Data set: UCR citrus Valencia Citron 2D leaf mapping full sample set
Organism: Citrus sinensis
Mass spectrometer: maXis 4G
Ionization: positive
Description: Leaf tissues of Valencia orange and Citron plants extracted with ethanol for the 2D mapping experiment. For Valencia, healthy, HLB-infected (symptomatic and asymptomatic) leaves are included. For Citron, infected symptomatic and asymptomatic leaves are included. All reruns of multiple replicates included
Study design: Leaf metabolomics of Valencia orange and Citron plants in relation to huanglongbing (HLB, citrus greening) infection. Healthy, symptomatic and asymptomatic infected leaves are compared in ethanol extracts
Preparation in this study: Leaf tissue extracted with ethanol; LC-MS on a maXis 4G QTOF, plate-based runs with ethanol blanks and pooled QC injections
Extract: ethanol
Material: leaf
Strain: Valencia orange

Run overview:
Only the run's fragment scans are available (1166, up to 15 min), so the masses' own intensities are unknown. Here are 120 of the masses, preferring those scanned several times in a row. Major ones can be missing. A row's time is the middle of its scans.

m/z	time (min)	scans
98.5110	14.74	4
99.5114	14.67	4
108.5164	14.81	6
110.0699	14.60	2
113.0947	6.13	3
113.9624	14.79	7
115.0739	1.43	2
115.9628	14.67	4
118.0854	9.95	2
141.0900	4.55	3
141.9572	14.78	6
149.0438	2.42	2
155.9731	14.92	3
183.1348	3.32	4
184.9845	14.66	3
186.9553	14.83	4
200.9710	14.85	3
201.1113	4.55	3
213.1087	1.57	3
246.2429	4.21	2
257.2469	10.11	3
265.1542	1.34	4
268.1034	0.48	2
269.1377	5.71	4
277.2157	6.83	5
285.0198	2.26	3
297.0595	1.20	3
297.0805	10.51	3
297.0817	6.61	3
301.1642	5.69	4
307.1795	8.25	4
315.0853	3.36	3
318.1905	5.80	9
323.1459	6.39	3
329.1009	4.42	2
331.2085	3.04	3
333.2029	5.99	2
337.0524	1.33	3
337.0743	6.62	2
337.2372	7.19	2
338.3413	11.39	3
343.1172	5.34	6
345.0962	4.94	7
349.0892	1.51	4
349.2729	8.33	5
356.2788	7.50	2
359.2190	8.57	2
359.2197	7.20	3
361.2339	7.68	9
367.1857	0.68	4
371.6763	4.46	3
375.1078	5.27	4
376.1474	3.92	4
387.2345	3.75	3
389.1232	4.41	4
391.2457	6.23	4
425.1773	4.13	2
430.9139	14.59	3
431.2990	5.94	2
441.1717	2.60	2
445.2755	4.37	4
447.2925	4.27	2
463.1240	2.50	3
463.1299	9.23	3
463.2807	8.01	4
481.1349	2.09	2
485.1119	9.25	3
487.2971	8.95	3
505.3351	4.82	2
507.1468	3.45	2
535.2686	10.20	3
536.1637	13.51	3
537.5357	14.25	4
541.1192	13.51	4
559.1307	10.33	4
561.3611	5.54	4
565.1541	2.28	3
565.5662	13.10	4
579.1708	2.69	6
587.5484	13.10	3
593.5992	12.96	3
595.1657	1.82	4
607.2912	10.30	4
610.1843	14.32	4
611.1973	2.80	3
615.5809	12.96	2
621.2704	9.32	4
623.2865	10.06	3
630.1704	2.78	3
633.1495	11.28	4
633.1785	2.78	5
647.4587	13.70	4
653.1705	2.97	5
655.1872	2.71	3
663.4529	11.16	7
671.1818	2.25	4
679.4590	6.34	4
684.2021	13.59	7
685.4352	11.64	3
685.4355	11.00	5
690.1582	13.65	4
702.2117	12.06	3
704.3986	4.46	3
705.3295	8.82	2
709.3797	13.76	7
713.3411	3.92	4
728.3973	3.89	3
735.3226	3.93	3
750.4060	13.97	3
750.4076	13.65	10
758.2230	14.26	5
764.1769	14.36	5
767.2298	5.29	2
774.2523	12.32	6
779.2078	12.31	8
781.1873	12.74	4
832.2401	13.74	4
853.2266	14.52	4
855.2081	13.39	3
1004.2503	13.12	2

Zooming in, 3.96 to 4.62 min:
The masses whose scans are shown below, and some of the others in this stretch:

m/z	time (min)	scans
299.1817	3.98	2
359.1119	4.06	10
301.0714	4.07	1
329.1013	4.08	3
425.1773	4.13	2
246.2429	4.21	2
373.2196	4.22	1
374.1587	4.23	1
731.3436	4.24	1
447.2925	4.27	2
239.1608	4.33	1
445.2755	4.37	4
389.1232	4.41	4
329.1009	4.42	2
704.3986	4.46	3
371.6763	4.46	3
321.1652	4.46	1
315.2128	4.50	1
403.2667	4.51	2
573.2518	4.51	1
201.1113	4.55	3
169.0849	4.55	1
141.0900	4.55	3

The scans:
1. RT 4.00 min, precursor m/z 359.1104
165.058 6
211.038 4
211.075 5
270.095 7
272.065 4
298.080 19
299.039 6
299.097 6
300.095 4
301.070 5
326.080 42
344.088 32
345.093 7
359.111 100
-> C19H19O7+; most likely C19H18O7 as [M+H]+. No structure assigned. (p = 0.84). Class: Flavonoids.
Candidates for C19H18O7 [M+H]+, with the chance of each:
  COc1cc(OC)c2c(=O)c(O)c(-c3ccc(OC)c(OC)c3)oc2c1: 0.14
  8-Hydroxy-5,7,3',4'-tetramethoxy-4-phenylcoumarin, COc1ccc(-c2cc(=O)oc3c(O)c(OC)cc(OC)c23)cc1OC: 0.07
  COc1ccc(-c2oc3cc(OC)cc(OC)c3c(=O)c2O)c(OC)c1: 0.03
  none of these: 0.76
Peak formulas, by exact mass:
  m/z 359.111 C19H19O7+ (precursor)
  m/z 301.070 C16H13O6+ (C3H6O lost)
  m/z 211.075 C14H11O2+ (C5H8O5 lost)
  m/z 211.038 C13H7O3+ (C6H12O4 lost)

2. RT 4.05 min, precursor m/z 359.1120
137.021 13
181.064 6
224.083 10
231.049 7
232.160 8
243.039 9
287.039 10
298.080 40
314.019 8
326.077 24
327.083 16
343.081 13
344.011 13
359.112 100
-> C19H19O7+; most likely C19H18O7 as [M+H]+. No structure assigned. (p = 0.86). Class: Flavonoids.
Candidates for C19H18O7 [M+H]+, with the chance of each:
  COc1cc(OC)c2c(=O)c(O)c(-c3ccc(OC)c(OC)c3)oc2c1: 0.32
  3-hydroxy-7,3',4',5'-tetramethoxyflavone, COc1ccc2c(=O)c(O)c(-c3cc(OC)c(OC)c(OC)c3)oc2c1: 0.06
  COc1ccc(-c2oc3cc(OC)cc(OC)c3c(=O)c2O)c(OC)c1: 0.05
  COc1cc(OC)cc(-c2oc3cc(OC)cc(OC)c3c(=O)c2O)c1: 0.05
  COc1cc(OC)c2oc(-c3ccc(OC)c(OC)c3)c(O)c(=O)c2c1: 0.03
  none of these: 0.49
Peak formulas, by exact mass:
  m/z 359.112 C19H19O7+ (precursor)
  m/z 343.081 C18H15O7+ (CH4 lost)
  m/z 327.083 C18H15O6+ (CH4O lost)
  m/z 231.049 C9H11O7+ (C10H8 lost)
  m/z 181.064 C13H9O+ (C6H10O6 lost)

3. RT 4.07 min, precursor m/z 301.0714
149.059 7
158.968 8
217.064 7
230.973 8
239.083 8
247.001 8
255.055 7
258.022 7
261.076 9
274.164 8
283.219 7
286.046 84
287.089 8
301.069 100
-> Best ion formula, uncertain: C16H13O6+. (p = 0.84). Class: Flavonoids.
Peak formulas, by exact mass:
  m/z 301.069 C16H13O6+ (precursor)
  m/z 149.059 C9H9O2+ (C7H4O4 lost)

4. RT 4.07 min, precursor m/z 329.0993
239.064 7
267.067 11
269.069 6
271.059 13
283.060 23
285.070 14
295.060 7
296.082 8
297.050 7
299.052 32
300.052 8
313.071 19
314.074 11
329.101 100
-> C18H17O6+; most likely C18H16O6 as [M+H]+. No structure assigned. This scan alone may not settle the call. (p = 0.84).
Candidates for C18H16O6 [M+H]+, with the chance of each:
  4'-Hydroxy-5,6,7-trimethoxyflavone, COc1cc2oc(-c3ccc(O)cc3)cc(=O)c2c(OC)c1OC: 0.10
  7-Hydroxy-2-(3,4,5-trimethoxyphenyl)-4H-chromen-4-one, COc1cc(-c2cc(=O)c3ccc(O)cc3o2)cc(OC)c1OC: 0.04
  none of these: 0.86
Peak formulas, by exact mass:
  m/z 329.101 C18H17O6+ (precursor)
  m/z 313.071 C17H13O6+ (CH4 lost)
  m/z 299.052 C16H11O6+ (C2H6 lost)
  m/z 295.060 C17H11O5+
  m/z 283.060 C16H11O5+ (C2H6O lost)
  m/z 271.059 C15H11O5+ (C3H6O lost)
  m/z 267.067 C16H11O4+ (C2H6O2 lost)

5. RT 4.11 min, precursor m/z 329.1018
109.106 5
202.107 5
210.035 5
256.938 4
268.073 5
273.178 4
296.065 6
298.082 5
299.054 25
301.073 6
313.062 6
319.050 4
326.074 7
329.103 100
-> Best ion formula, uncertain: C18H17O6+.

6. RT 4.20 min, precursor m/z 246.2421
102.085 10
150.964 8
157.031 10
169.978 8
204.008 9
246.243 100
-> Best ion formula, uncertain: C14H32NO2+.

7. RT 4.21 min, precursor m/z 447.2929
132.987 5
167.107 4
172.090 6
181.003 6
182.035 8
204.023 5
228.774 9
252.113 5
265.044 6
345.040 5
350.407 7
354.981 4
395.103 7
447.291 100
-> Best ion formula, uncertain: C21H44NaO8+. This ion alone may not settle the call.

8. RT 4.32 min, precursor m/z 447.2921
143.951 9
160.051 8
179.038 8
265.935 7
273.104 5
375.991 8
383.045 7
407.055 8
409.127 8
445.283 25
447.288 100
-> Best ion formula, uncertain: C21H44NaO8+. This ion alone may not settle the call.

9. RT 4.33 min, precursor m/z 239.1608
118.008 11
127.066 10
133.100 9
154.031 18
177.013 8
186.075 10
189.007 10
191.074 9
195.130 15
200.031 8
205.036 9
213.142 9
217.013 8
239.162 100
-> Ion formula C12H24NaO3+; adduct and structure open. This ion alone may not settle the call.

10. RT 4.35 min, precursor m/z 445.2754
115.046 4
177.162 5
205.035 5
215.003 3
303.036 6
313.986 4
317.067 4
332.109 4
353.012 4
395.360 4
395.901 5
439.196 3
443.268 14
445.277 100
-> Best ion formula, uncertain: C21H42NaO8+. This ion alone may not settle the call.

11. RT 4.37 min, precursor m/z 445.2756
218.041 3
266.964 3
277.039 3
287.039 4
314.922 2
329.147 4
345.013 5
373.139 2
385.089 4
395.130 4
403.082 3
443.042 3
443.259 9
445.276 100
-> Best ion formula, uncertain: C21H42NaO8+. This ion alone may not settle the call.

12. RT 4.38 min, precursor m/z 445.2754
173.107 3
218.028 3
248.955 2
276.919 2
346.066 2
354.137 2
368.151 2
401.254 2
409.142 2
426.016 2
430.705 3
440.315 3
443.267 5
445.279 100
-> Best ion formula, uncertain: C21H42NaO8+. This ion alone may not settle the call.

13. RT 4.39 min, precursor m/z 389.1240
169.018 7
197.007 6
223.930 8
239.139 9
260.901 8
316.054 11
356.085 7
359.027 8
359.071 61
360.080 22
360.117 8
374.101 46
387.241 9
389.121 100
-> C20H21O8+; most likely C20H20O8 as [M+H]+. No structure assigned.

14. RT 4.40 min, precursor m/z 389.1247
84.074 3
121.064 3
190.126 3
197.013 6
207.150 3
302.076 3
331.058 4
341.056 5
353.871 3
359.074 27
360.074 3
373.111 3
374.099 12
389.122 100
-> C20H21O8+; most likely C20H20O8 as [M+H]+. No structure assigned. (p = 0.91). Class: Flavonoids. This scan alone may not settle the call.
Candidates for C20H20O8 [M+H]+, with the chance of each:
  UNII-8YB4C23QVN, COc1ccc(-c2cc(=O)c3c(OC)c(OC)c(O)c(OC)c3o2)cc1OC: 0.13
  5-Demethylnobiletin, COc1ccc(-c2cc(=O)c3c(O)c(OC)c(OC)c(OC)c3o2)cc1OC: 0.05
  none of these: 0.82
Peak formulas, by exact mass:
  m/z 389.122 C20H21O8+ (precursor)
  m/z 359.074 C18H15O8+ (C2H6 lost)
  m/z 121.064 C8H9O+

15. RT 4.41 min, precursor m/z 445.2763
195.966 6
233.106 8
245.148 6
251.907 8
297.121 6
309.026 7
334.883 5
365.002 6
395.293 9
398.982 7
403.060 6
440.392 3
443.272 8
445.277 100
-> Best ion formula, uncertain: C21H42NaO8+. This ion alone may not settle the call.

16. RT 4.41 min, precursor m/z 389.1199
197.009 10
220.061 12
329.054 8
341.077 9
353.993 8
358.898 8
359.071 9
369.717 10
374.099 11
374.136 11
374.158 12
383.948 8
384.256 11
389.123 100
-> Ion formula C20H21O8+; adduct and structure open. This scan alone may not settle the call.

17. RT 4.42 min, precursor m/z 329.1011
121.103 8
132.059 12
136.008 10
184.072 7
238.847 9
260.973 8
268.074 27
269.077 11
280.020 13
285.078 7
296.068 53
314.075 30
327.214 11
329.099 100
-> C18H17O6+; most likely C18H16O6 as [M+H]+. No structure assigned. (p = 0.87)

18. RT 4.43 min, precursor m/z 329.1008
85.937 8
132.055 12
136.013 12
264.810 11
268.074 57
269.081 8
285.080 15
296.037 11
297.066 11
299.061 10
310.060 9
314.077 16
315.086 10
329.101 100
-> Best ion formula, uncertain: C18H17O6+.

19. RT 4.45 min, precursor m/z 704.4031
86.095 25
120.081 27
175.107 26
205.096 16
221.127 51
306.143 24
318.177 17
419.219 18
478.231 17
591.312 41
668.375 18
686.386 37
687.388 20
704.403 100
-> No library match. No confident formula.

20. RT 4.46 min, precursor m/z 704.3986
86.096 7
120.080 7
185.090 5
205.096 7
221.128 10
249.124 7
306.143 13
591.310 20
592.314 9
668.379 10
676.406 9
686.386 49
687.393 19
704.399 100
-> C34H54N7O9+; most likely C34H53N7O9 as [M+H]+. No structure assigned. (p = 0.86). Class: Carboxylic acids and derivatives.
Peak formulas, by exact mass:
  m/z 704.399 C34H54N7O9+ (precursor)
  m/z 686.386 C34H52N7O8+ (H2O lost)
  m/z 676.406 C33H54N7O8+ (CO lost)
  m/z 668.379 C34H50N7O7+ (2 H2O lost)
  m/z 591.310 C28H43N6O8+ (C6H11NO lost)
  m/z 249.124 C13H17N2O3+
  m/z 221.128 C12H17N2O2+
  m/z 205.096 C11H13N2O2+
  m/z 120.080 C8H10N+
  m/z 86.096 C5H12N+

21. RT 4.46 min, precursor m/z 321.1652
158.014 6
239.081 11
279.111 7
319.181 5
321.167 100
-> Best ion formula, uncertain: C16H26NaO5+. This ion alone may not settle the call.

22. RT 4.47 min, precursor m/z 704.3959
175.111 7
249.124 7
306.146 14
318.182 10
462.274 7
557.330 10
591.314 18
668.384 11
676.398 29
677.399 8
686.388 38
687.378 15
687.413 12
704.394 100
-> C34H54N7O9+; most likely C34H53N7O9 as [M+H]+. No structure assigned. (p = 0.83). Class: Carboxylic acids and derivatives. This scan alone may not settle the call.
Peak formulas, by exact mass:
  m/z 704.394 C34H54N7O9+ (precursor)
  m/z 686.388 C34H52N7O8+ (H2O lost)
  m/z 676.398 C33H54N7O8+ (CO lost)
  m/z 249.124 C13H17N2O3+
  m/z 175.111 C12H15O+

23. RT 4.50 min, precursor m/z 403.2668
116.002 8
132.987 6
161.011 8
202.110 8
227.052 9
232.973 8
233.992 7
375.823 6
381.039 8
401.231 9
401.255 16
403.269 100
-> Best ion formula, uncertain: C19H40NaO7+. This ion alone may not settle the call.

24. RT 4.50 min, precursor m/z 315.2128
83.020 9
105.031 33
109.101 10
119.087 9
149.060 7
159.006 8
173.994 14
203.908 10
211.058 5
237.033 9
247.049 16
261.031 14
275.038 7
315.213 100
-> Best ion formula, uncertain: C15H32NaO5+. This ion alone may not settle the call.

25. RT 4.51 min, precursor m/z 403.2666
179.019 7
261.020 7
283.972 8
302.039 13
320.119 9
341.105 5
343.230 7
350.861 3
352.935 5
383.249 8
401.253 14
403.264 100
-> Best ion formula, uncertain: C19H40NaO7+. This ion alone may not settle the call.

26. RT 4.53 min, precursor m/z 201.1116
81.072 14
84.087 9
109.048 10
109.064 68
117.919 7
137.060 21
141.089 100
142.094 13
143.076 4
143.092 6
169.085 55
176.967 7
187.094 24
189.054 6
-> C10H17O4+; most likely C10H16O4 as [M+H]+. No structure assigned. This scan alone may not settle the call. (p = 0.84).
Candidates for C10H16O4 [M+H]+, with the chance of each:
  dimethyl cyclohexane-1,1-dicarboxylate, COC(=O)C1(C(=O)OC)CCCCC1: 0.06
  dimethyl cyclohexanedicarboxylate, COC(=O)C1CCC(C(=O)OC)CC1: 0.06
  none of these: 0.88
Peak formulas, by exact mass:
  m/z 169.085 C9H13O3+ (CH4O lost)
  m/z 137.060 C8H9O2+
  m/z 109.064 C7H9O+ (C3H8O3 lost)
  m/z 109.048 C3H9O4+ (C7H8 lost)

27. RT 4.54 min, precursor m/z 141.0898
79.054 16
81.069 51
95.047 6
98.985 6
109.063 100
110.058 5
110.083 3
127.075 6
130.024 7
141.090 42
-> Best ion formula, uncertain: C8H13O2+. This scan alone may not settle the call. (p = 0.66).
Peak formulas, by exact mass:
  m/z 141.090 C8H13O2+ (precursor)
  m/z 127.075 C7H11O2+ (CH2 lost)
  m/z 109.063 C7H9O+ (CH4O lost)
  m/z 81.069 C6H9+ (C2H4O2 lost)
  m/z 79.054 C6H7+ (C2H6O2 lost)

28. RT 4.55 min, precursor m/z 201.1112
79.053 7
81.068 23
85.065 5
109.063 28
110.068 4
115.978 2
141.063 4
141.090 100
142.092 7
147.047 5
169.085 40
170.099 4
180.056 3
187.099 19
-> Ion formula C10H17O4+; adduct and structure open. This scan alone may not settle the call. (p = 0.98).
Candidates for C10H16O4 [M+H]+, with the chance of each:
  dimethyl cyclohexanedicarboxylate, COC(=O)C1CCC(C(=O)OC)CC1: 0.20
  dimethyl 2-methyl-5-methylidenehexanedioate, C=C(CCC(C)C(=O)OC)C(=O)OC: 0.05
  none of these: 0.75
Peak formulas, by exact mass:
  m/z 169.085 C9H13O3+ (CH4O lost)
  m/z 141.090 C8H13O2+ (C2H4O2 lost)
  m/z 85.065 C5H9O+ (C5H8O3 lost)
  m/z 81.068 C6H9+ (C4H8O4 lost)
  m/z 79.053 C6H7+ (C4H10O4 lost)

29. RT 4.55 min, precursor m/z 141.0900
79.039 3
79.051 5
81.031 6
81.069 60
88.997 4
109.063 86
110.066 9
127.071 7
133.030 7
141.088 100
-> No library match. No confident formula. Neutral losses: CH4O to 109.063, C2H4O2 to 81.069.

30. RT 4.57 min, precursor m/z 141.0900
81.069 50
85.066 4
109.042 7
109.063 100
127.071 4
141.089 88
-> Ion formula C8H13O2+; adduct and structure open. This scan alone may not settle the call.

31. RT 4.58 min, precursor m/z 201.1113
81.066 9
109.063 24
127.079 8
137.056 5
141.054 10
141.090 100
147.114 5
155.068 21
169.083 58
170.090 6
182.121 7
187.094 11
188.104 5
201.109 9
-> C10H17O4+; most likely C10H16O4 as [M+H]+. No structure assigned. This scan alone may not settle the call. (p = 0.92).
Candidates for C10H16O4 [M+H]+, with the chance of each:
  dimethyl cyclohexanedicarboxylate, COC(=O)C1CCC(C(=O)OC)CC1: 0.19
  dimethyl cyclohexane-1,1-dicarboxylate, COC(=O)C1(C(=O)OC)CCCCC1: 0.07
  dimethyl (1R,2R)-cyclohexane-1,2-dicarboxylate, COC(=O)C1CCCCC1C(=O)OC: 0.03
  dimethyl 3-methylcyclopentane-1,1-dicarboxylate, COC(=O)C1(C(=O)OC)CCC(C)C1: 0.03
  none of these: 0.68
Peak formulas, by exact mass:
  m/z 141.090 C8H13O2+ (C2H4O2 lost)
  m/z 141.054 C7H9O3+ (C3H8O lost)
  m/z 109.063 C7H9O+ (C3H8O3 lost)

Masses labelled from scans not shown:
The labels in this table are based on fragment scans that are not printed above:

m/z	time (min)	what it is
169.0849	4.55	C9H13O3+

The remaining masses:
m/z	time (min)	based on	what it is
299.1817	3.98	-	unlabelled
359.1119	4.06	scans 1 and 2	probably C19H18O7 [M+H]+
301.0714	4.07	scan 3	tentatively C16H13O6+
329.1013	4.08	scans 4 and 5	probably C18H16O6 [M+H]+
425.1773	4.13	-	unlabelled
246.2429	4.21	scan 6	tentatively C14H32NO2+
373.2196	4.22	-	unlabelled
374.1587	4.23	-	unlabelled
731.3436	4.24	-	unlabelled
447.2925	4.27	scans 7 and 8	tentatively C21H44NaO8+
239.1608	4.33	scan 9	probably C12H24NaO3+
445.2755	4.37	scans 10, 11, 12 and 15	tentatively C21H42NaO8+
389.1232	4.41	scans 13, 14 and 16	probably C20H20O8 [M+H]+
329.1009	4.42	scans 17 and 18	probably C18H16O6 [M+H]+
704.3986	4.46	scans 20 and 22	probably C34H53N7O9 [M+H]+
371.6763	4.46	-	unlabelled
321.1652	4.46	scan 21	tentatively C16H26NaO5+
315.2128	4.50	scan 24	tentatively C15H32NaO5+
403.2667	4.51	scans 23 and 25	tentatively C19H40NaO7+
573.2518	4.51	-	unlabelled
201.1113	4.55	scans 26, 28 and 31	probably C10H16O4 [M+H]+
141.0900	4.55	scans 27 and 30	tentatively C8H13O2+